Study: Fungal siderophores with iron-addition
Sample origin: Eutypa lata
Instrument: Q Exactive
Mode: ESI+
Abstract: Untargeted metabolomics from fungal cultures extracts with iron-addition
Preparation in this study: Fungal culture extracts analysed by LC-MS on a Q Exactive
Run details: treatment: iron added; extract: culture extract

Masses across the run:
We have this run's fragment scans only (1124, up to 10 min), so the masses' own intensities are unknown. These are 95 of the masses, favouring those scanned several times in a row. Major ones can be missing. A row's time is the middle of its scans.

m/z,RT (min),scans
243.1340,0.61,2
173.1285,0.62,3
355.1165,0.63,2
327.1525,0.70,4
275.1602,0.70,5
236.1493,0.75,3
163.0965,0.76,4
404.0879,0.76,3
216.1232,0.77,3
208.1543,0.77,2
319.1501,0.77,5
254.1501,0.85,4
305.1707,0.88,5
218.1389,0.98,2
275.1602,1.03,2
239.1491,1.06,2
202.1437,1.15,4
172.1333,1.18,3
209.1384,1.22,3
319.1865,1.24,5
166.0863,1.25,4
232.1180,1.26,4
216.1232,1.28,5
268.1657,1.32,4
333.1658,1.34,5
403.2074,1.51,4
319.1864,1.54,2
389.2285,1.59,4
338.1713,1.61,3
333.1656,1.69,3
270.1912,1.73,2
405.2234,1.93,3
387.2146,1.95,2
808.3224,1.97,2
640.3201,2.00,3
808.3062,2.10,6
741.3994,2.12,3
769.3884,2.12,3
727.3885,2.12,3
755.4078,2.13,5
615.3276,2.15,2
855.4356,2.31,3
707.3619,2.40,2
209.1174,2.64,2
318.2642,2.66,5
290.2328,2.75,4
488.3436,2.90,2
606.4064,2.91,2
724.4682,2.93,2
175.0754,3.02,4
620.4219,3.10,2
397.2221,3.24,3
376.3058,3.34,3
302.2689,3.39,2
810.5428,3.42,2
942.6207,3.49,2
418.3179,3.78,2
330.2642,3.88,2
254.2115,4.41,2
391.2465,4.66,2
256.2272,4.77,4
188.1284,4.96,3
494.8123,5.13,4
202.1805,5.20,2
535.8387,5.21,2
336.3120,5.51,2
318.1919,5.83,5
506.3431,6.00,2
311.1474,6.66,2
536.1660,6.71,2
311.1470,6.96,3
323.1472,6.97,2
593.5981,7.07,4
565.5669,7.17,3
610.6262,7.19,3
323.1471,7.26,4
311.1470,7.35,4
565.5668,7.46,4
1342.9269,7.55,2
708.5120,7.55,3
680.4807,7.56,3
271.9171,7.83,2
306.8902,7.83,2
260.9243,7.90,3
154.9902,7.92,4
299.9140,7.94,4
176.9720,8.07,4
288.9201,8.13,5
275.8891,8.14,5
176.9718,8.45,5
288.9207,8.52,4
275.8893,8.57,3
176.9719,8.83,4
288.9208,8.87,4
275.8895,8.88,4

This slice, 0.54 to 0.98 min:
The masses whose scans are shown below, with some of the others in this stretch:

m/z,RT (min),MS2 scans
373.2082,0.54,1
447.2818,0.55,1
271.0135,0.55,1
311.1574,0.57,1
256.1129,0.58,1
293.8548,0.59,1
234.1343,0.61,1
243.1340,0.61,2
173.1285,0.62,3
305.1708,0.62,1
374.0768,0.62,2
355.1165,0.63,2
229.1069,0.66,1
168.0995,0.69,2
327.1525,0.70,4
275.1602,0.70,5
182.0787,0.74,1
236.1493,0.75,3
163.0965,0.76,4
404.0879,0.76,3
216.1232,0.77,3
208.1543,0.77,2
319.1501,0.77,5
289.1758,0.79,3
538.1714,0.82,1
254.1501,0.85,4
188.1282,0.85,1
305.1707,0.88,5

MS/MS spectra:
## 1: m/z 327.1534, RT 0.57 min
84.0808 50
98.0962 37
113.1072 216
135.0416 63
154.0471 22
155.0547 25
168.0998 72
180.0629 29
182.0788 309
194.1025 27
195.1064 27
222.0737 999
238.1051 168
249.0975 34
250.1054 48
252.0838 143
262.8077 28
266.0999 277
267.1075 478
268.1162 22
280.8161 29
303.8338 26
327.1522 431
Ion formula probably C13H24N2NaO6+.
Structure candidates for C13H24N2O6 [M+Na]+, most likely first: 0.15 CC(=CC(=O)N(O)CCCC(C(=O)O)[N+](C)(C)[O-])CCO (in silico); 0.85 something else
Assigned peaks: m/z 84.0808 C5H10N+; m/z 113.1072 C6H13N2+; m/z 135.0416 C6H8NaO2+; m/z 168.0998 C7H15NNaO2+; m/z 182.0788 C7H13NNaO3+; m/z 222.0737 C9H13NNaO4+; m/z 238.1051 C10H17NNaO4+ loss of C3H7NO2; m/z 250.1054 C11H17NNaO4+ loss of C2H7NO2; m/z 252.0838 C10H15NNaO5+ loss of C3H9NO; m/z 266.0999 C11H17NNaO5+ loss of C2H7NO; m/z 327.1522 C13H24N2NaO6+ precursor

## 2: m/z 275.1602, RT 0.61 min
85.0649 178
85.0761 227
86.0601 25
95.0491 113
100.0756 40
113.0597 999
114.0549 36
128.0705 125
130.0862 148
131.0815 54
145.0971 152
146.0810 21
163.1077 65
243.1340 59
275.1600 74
The ion is C12H23N2O5+. Likely class: Carboxylic acids and derivatives.
Assigned peaks: m/z 85.0649 C5H9O+; m/z 85.0761 C4H9N2+; m/z 95.0491 C6H7O+; m/z 113.0597 C6H9O2+; m/z 128.0705 C6H10NO2+; m/z 130.0862 C6H12NO2+; m/z 131.0815 C5H11N2O2+; m/z 145.0971 C6H13N2O2+; m/z 163.1077 C6H15N2O3+; m/z 243.1340 C11H19N2O4+ loss of CH4O; m/z 275.1600 C12H23N2O5+ precursor

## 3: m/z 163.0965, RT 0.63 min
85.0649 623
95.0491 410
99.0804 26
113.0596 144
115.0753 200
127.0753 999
The ion is C7H15O4+.
Assigned peaks: m/z 85.0649 C5H9O+ loss of C2H6O3; m/z 95.0491 C6H7O+; m/z 113.0596 C6H9O2+; m/z 115.0753 C6H11O2+ loss of CH4O2; m/z 127.0753 C7H11O2+ loss of 2 H2O

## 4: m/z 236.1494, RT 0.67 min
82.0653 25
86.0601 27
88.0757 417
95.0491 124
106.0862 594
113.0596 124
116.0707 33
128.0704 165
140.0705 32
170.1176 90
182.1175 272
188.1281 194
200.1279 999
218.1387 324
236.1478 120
Ion C10H22NO5+, likely [M+H]+ of C10H21NO5; structure open.
Structure candidates for C10H21NO5 [M+H]+, most likely first: 0.15 N-(3,4-dihydroxybutyl)-2,4-dihydroxy-3,3-dimethylbutanamide, CC(C)(CO)C(O)C(=O)NCCC(O)CO; 0.85 something else
Assigned peaks: m/z 88.0757 C4H10NO+; m/z 95.0491 C6H7O+; m/z 106.0862 C4H12NO2+; m/z 113.0596 C6H9O2+; m/z 128.0704 C6H10NO2+; m/z 170.1176 C9H16NO2+; m/z 182.1175 C10H16NO2+ loss of 3 H2O; m/z 188.1281 C9H18NO3+ loss of CH4O2; m/z 200.1279 C10H18NO3+ loss of 2 H2O; m/z 218.1387 C10H20NO4+ loss of H2O; m/z 236.1478 C10H22NO5+ precursor

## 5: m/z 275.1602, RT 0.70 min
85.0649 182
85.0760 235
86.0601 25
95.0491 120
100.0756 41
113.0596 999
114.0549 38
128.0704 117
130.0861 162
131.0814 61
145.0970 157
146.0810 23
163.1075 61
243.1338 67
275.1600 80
The ion is C12H23N2O5+. Likely class: Carboxylic acids and derivatives.
Assigned peaks: m/z 85.0649 C5H9O+; m/z 85.0760 C4H9N2+; m/z 95.0491 C6H7O+; m/z 100.0756 C5H10NO+; m/z 113.0596 C6H9O2+; m/z 128.0704 C6H10NO2+; m/z 130.0861 C6H12NO2+; m/z 131.0814 C5H11N2O2+; m/z 145.0970 C6H13N2O2+; m/z 163.1075 C6H15N2O3+; m/z 243.1338 C11H19N2O4+ loss of CH4O; m/z 275.1600 C12H23N2O5+ precursor

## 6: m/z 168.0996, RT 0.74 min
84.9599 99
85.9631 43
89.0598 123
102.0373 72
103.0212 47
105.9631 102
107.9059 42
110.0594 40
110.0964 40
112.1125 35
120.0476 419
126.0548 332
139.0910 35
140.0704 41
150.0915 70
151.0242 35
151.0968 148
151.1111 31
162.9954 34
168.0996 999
Fragments with one fitting formula: 151.0968 C6H15O4+, 112.1125 C7H14N+, 89.0598 C4H9O2+. Possible markers: 89.0598 (polyethylene glycol unit).

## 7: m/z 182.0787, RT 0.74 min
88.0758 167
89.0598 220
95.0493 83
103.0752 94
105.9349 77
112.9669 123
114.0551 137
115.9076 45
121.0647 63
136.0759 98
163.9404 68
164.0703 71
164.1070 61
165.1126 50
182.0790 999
Fragments with one fitting formula: 114.0551 C5H8NO2+, 103.0752 C5H11O2+, 89.0598 C4H9O2+, 88.0758 C4H10NO+. Possible markers: 89.0598 (polyethylene glycol unit).

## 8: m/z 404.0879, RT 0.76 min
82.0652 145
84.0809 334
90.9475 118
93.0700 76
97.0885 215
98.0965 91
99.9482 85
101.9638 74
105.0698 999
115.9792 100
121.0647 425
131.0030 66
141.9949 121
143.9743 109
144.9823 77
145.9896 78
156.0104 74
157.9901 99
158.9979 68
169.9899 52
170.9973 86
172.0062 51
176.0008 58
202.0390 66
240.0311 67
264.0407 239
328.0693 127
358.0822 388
Precursor loses CH2O2 to 358.0822. Fragments with one fitting formula: 121.0647 C8H9O+, 105.0698 C8H9+, 98.0965 C6H12N+, 93.0700 C7H9+, 84.0809 C5H10N+, 82.0652 C5H8N+. Possible markers: 84.0809 (lysine or pipecolate immonium).

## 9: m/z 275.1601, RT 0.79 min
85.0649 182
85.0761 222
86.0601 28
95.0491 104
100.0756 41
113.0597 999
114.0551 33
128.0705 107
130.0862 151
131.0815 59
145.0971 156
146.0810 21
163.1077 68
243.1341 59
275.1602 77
Ion C12H23N2O5+, likely [M+H]+ of C12H22N2O5; structure open. Likely class: Carboxylic acids and derivatives.
Structure candidates for C12H22N2O5 [M+H]+, most likely first: 0.19 COC(=O)C(N)CCCN(O)C(=O)C=C(C)CCO (in silico); 0.81 something else
Assigned peaks: m/z 85.0649 C5H9O+; m/z 85.0761 C4H9N2+; m/z 95.0491 C6H7O+; m/z 100.0756 C5H10NO+; m/z 113.0597 C6H9O2+; m/z 128.0705 C6H10NO2+; m/z 130.0862 C6H12NO2+; m/z 131.0815 C5H11N2O2+; m/z 145.0971 C6H13N2O2+; m/z 163.1077 C6H15N2O3+; m/z 243.1341 C11H19N2O4+ loss of CH4O; m/z 275.1602 C12H23N2O5+ precursor

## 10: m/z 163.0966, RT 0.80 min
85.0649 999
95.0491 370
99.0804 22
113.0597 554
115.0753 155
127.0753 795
The ion is C7H15O4+.
Assigned peaks: m/z 85.0649 C5H9O+ loss of C2H6O3; m/z 95.0491 C6H7O+; m/z 113.0597 C6H9O2+; m/z 115.0753 C6H11O2+ loss of CH4O2; m/z 127.0753 C7H11O2+ loss of 2 H2O

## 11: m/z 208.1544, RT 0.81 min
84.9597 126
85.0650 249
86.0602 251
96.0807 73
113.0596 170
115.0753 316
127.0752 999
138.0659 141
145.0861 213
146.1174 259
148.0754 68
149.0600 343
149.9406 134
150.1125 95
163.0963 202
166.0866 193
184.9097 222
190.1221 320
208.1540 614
Ion formula probably C9H22NO4+.
Assigned peaks: m/z 85.0650 C5H9O+; m/z 86.0602 C4H8NO+; m/z 96.0807 C6H10N+; m/z 113.0596 C6H9O2+; m/z 115.0753 C6H11O2+; m/z 127.0752 C7H11O2+; m/z 145.0861 C7H13O3+; m/z 146.1174 C7H16NO2+ loss of C2H6O2; m/z 150.1125 C6H16NO3+ loss of C3H6O; m/z 163.0963 C7H15O4+ loss of C2H7N; m/z 208.1540 C9H22NO4+ precursor

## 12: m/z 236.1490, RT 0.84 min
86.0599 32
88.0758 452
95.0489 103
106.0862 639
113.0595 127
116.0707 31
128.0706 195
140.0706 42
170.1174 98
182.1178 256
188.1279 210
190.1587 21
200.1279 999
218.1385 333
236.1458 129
Ion C10H22NO5+, likely [M+H]+ of C10H21NO5; structure open.
Structure candidates for C10H21NO5 [M+H]+, most likely first: 0.15 N-(3,4-dihydroxybutyl)-2,4-dihydroxy-3,3-dimethylbutanamide, CC(C)(CO)C(O)C(=O)NCCC(O)CO; 0.85 something else
Assigned peaks: m/z 88.0758 C4H10NO+; m/z 95.0489 C6H7O+; m/z 106.0862 C4H12NO2+; m/z 113.0595 C6H9O2+; m/z 128.0706 C6H10NO2+; m/z 140.0706 C7H10NO2+; m/z 170.1174 C9H16NO2+; m/z 182.1178 C10H16NO2+ loss of 3 H2O; m/z 188.1279 C9H18NO3+ loss of CH4O2; m/z 200.1279 C10H18NO3+ loss of 2 H2O; m/z 218.1385 C10H20NO4+ loss of H2O

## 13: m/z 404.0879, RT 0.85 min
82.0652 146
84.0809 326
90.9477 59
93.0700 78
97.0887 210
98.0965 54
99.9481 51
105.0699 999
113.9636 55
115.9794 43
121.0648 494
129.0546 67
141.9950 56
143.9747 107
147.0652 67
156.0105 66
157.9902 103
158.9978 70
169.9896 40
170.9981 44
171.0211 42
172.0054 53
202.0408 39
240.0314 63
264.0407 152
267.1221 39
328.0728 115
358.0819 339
Precursor loses CH2O2 to 358.0819. Fragments with one fitting formula: 147.0652 C6H11O4+, 129.0546 C6H9O3+, 121.0648 C8H9O+, 105.0699 C8H9+, 98.0965 C6H12N+, 93.0700 C7H9+, 84.0809 C5H10N+, 82.0652 C5H8N+. Possible markers: 84.0809 (lysine or pipecolate immonium).

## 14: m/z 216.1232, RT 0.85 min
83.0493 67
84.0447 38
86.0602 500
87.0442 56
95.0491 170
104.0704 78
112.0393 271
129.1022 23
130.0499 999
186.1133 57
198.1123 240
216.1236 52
Ion C10H18NO4+, likely [M+H]+ of C10H17NO4; structure open.
Structure candidates, most likely first: 0.14 Hopantenic acid, CC(C)(CO)C(O)C(=O)NCCCC(=O)O as [M+H-H2O]+; 0.04 CC=CC(O)CC(=O)NCCCC(=O)O as [M+H]+ (in silico); 0.82 something else
Assigned peaks: m/z 83.0493 C5H7O+; m/z 86.0602 C4H8NO+; m/z 87.0442 C4H7O2+; m/z 95.0491 C6H7O+; m/z 104.0704 C4H10NO2+; m/z 112.0393 C5H6NO2+; m/z 130.0499 C5H8NO3+ loss of C5H10O; m/z 186.1133 C9H16NO3+ loss of CH2O; m/z 198.1123 C10H16NO3+ loss of H2O; m/z 216.1236 C10H18NO4+ precursor

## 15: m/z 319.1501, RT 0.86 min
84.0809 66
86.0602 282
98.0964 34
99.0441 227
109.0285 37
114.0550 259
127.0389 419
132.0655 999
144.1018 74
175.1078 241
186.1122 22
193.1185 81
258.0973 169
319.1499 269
Ion C13H23N2O7+, likely [M+H]+ of C13H22N2O7; structure open.
Structure candidates for C13H22N2O7 [M+H]+, most likely first: 0.18 CC(=CC(=O)N(O)CCCC(C(=O)O)[N+](C)(C)[O-])CC(=O)O (in silico); 0.82 something else
Assigned peaks: m/z 84.0809 C5H10N+; m/z 86.0602 C4H8NO+; m/z 99.0441 C5H7O2+; m/z 114.0550 C5H8NO2+; m/z 127.0389 C6H7O3+; m/z 132.0655 C5H10NO3+; m/z 144.1018 C7H14NO2+; m/z 175.1078 C7H15N2O3+; m/z 193.1185 C7H17N2O4+; m/z 258.0973 C11H16NO6+ loss of C2H7NO; m/z 319.1499 C13H23N2O7+ precursor

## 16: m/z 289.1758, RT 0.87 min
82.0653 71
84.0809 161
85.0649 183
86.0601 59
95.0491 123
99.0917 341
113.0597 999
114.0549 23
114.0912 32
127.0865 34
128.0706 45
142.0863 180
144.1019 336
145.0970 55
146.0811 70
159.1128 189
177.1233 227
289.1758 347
Ion C13H25N2O5+, likely [M+H]+ of C13H24N2O5; structure open.
Structure candidates for C13H24N2O5 [M+H]+, most likely first: 0.22 CNC(CCCN(O)C(=O)C=C(C)CCO)C(=O)OC (in silico); 0.78 something else
Assigned peaks: m/z 82.0653 C5H8N+; m/z 84.0809 C5H10N+; m/z 85.0649 C5H9O+; m/z 86.0601 C4H8NO+; m/z 95.0491 C6H7O+; m/z 99.0917 C5H11N2+; m/z 113.0597 C6H9O2+; m/z 128.0706 C6H10NO2+; m/z 142.0863 C7H12NO2+; m/z 144.1019 C7H14NO2+; m/z 145.0970 C6H13N2O2+; m/z 146.0811 C6H12NO3+; m/z 159.1128 C7H15N2O2+; m/z 177.1233 C7H17N2O3+; m/z 289.1758 C13H25N2O5+ precursor

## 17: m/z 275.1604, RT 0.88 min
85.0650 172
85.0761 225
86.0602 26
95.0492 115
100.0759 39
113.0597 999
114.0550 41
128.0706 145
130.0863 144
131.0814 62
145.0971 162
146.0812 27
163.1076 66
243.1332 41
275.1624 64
Ion C12H23N2O5+, likely [M+H]+ of C12H22N2O5; structure open. Likely class: Carboxylic acids and derivatives.
Structure candidates for C12H22N2O5 [M+H]+, most likely first: 0.19 COC(=O)C(N)CCCN(O)C(=O)C=C(C)CCO (in silico); 0.81 something else
Assigned peaks: m/z 85.0650 C5H9O+; m/z 85.0761 C4H9N2+; m/z 95.0492 C6H7O+; m/z 113.0597 C6H9O2+; m/z 114.0550 C5H8NO2+; m/z 128.0706 C6H10NO2+; m/z 130.0863 C6H12NO2+; m/z 131.0814 C5H11N2O2+; m/z 145.0971 C6H13N2O2+; m/z 163.1076 C6H15N2O3+; m/z 243.1332 C11H19N2O4+ loss of CH4O; m/z 275.1624 C12H23N2O5+ precursor

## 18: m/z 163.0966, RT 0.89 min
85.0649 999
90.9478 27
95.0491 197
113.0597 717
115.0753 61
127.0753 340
Ion C7H15O4+, likely [M+H]+ of C7H14O4; structure open.
Structure candidates for C7H14O4 [M+H]+, most likely first: 0.12 methyl 3,5-dihydroxy-3-methylpentanoate, COC(=O)CC(C)(O)CCO (in silico); 0.88 something else
Assigned peaks: m/z 85.0649 C5H9O+ loss of C2H6O3; m/z 95.0491 C6H7O+; m/z 113.0597 C6H9O2+; m/z 115.0753 C6H11O2+ loss of CH4O2; m/z 127.0753 C7H11O2+ loss of 2 H2O

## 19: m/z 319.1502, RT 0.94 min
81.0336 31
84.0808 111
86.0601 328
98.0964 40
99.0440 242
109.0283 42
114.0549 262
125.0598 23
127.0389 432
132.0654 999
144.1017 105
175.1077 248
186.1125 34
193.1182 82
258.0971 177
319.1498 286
Ion C13H23N2O7+, likely [M+H]+ of C13H22N2O7; structure open.
Structure candidates for C13H22N2O7 [M+H]+, most likely first: 0.18 CC(=CC(=O)N(O)CCCC(C(=O)O)[N+](C)(C)[O-])CC(=O)O (in silico); 0.82 something else
Assigned peaks: m/z 84.0808 C5H10N+; m/z 86.0601 C4H8NO+; m/z 99.0440 C5H7O2+; m/z 109.0283 C6H5O2+; m/z 114.0549 C5H8NO2+; m/z 127.0389 C6H7O3+; m/z 132.0654 C5H10NO3+; m/z 144.1017 C7H14NO2+; m/z 175.1077 C7H15N2O3+; m/z 193.1182 C7H17N2O4+; m/z 258.0971 C11H16NO6+ loss of C2H7NO; m/z 319.1498 C13H23N2O7+ precursor

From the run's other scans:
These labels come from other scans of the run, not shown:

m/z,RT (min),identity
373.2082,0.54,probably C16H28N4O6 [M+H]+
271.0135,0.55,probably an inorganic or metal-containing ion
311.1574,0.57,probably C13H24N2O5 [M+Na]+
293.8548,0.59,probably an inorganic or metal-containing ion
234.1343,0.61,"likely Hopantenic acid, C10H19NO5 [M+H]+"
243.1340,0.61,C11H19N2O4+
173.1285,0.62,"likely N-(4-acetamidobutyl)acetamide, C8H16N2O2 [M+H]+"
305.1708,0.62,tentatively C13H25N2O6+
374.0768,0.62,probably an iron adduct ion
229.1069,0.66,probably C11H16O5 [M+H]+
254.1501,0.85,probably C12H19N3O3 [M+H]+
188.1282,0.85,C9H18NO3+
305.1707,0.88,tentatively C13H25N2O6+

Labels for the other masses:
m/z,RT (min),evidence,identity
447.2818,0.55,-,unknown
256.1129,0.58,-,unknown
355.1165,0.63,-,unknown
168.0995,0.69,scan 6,unknown
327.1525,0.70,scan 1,tentatively C13H24N2NaO6+
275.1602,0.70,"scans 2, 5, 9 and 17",probably C12H22N2O5 [M+H]+
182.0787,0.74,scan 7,unknown
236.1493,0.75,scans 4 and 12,probably C10H21NO5 [M+H]+
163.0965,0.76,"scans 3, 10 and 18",probably C7H14O4 [M+H]+
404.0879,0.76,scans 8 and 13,unknown
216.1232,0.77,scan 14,probably C10H17NO4 [M+H]+
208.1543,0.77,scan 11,tentatively C9H22NO4+
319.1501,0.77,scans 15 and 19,probably C13H22N2O7 [M+H]+
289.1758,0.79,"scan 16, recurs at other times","probably C13H24N2O5 [M+H]+ (perhaps background, or a peak's tail)"
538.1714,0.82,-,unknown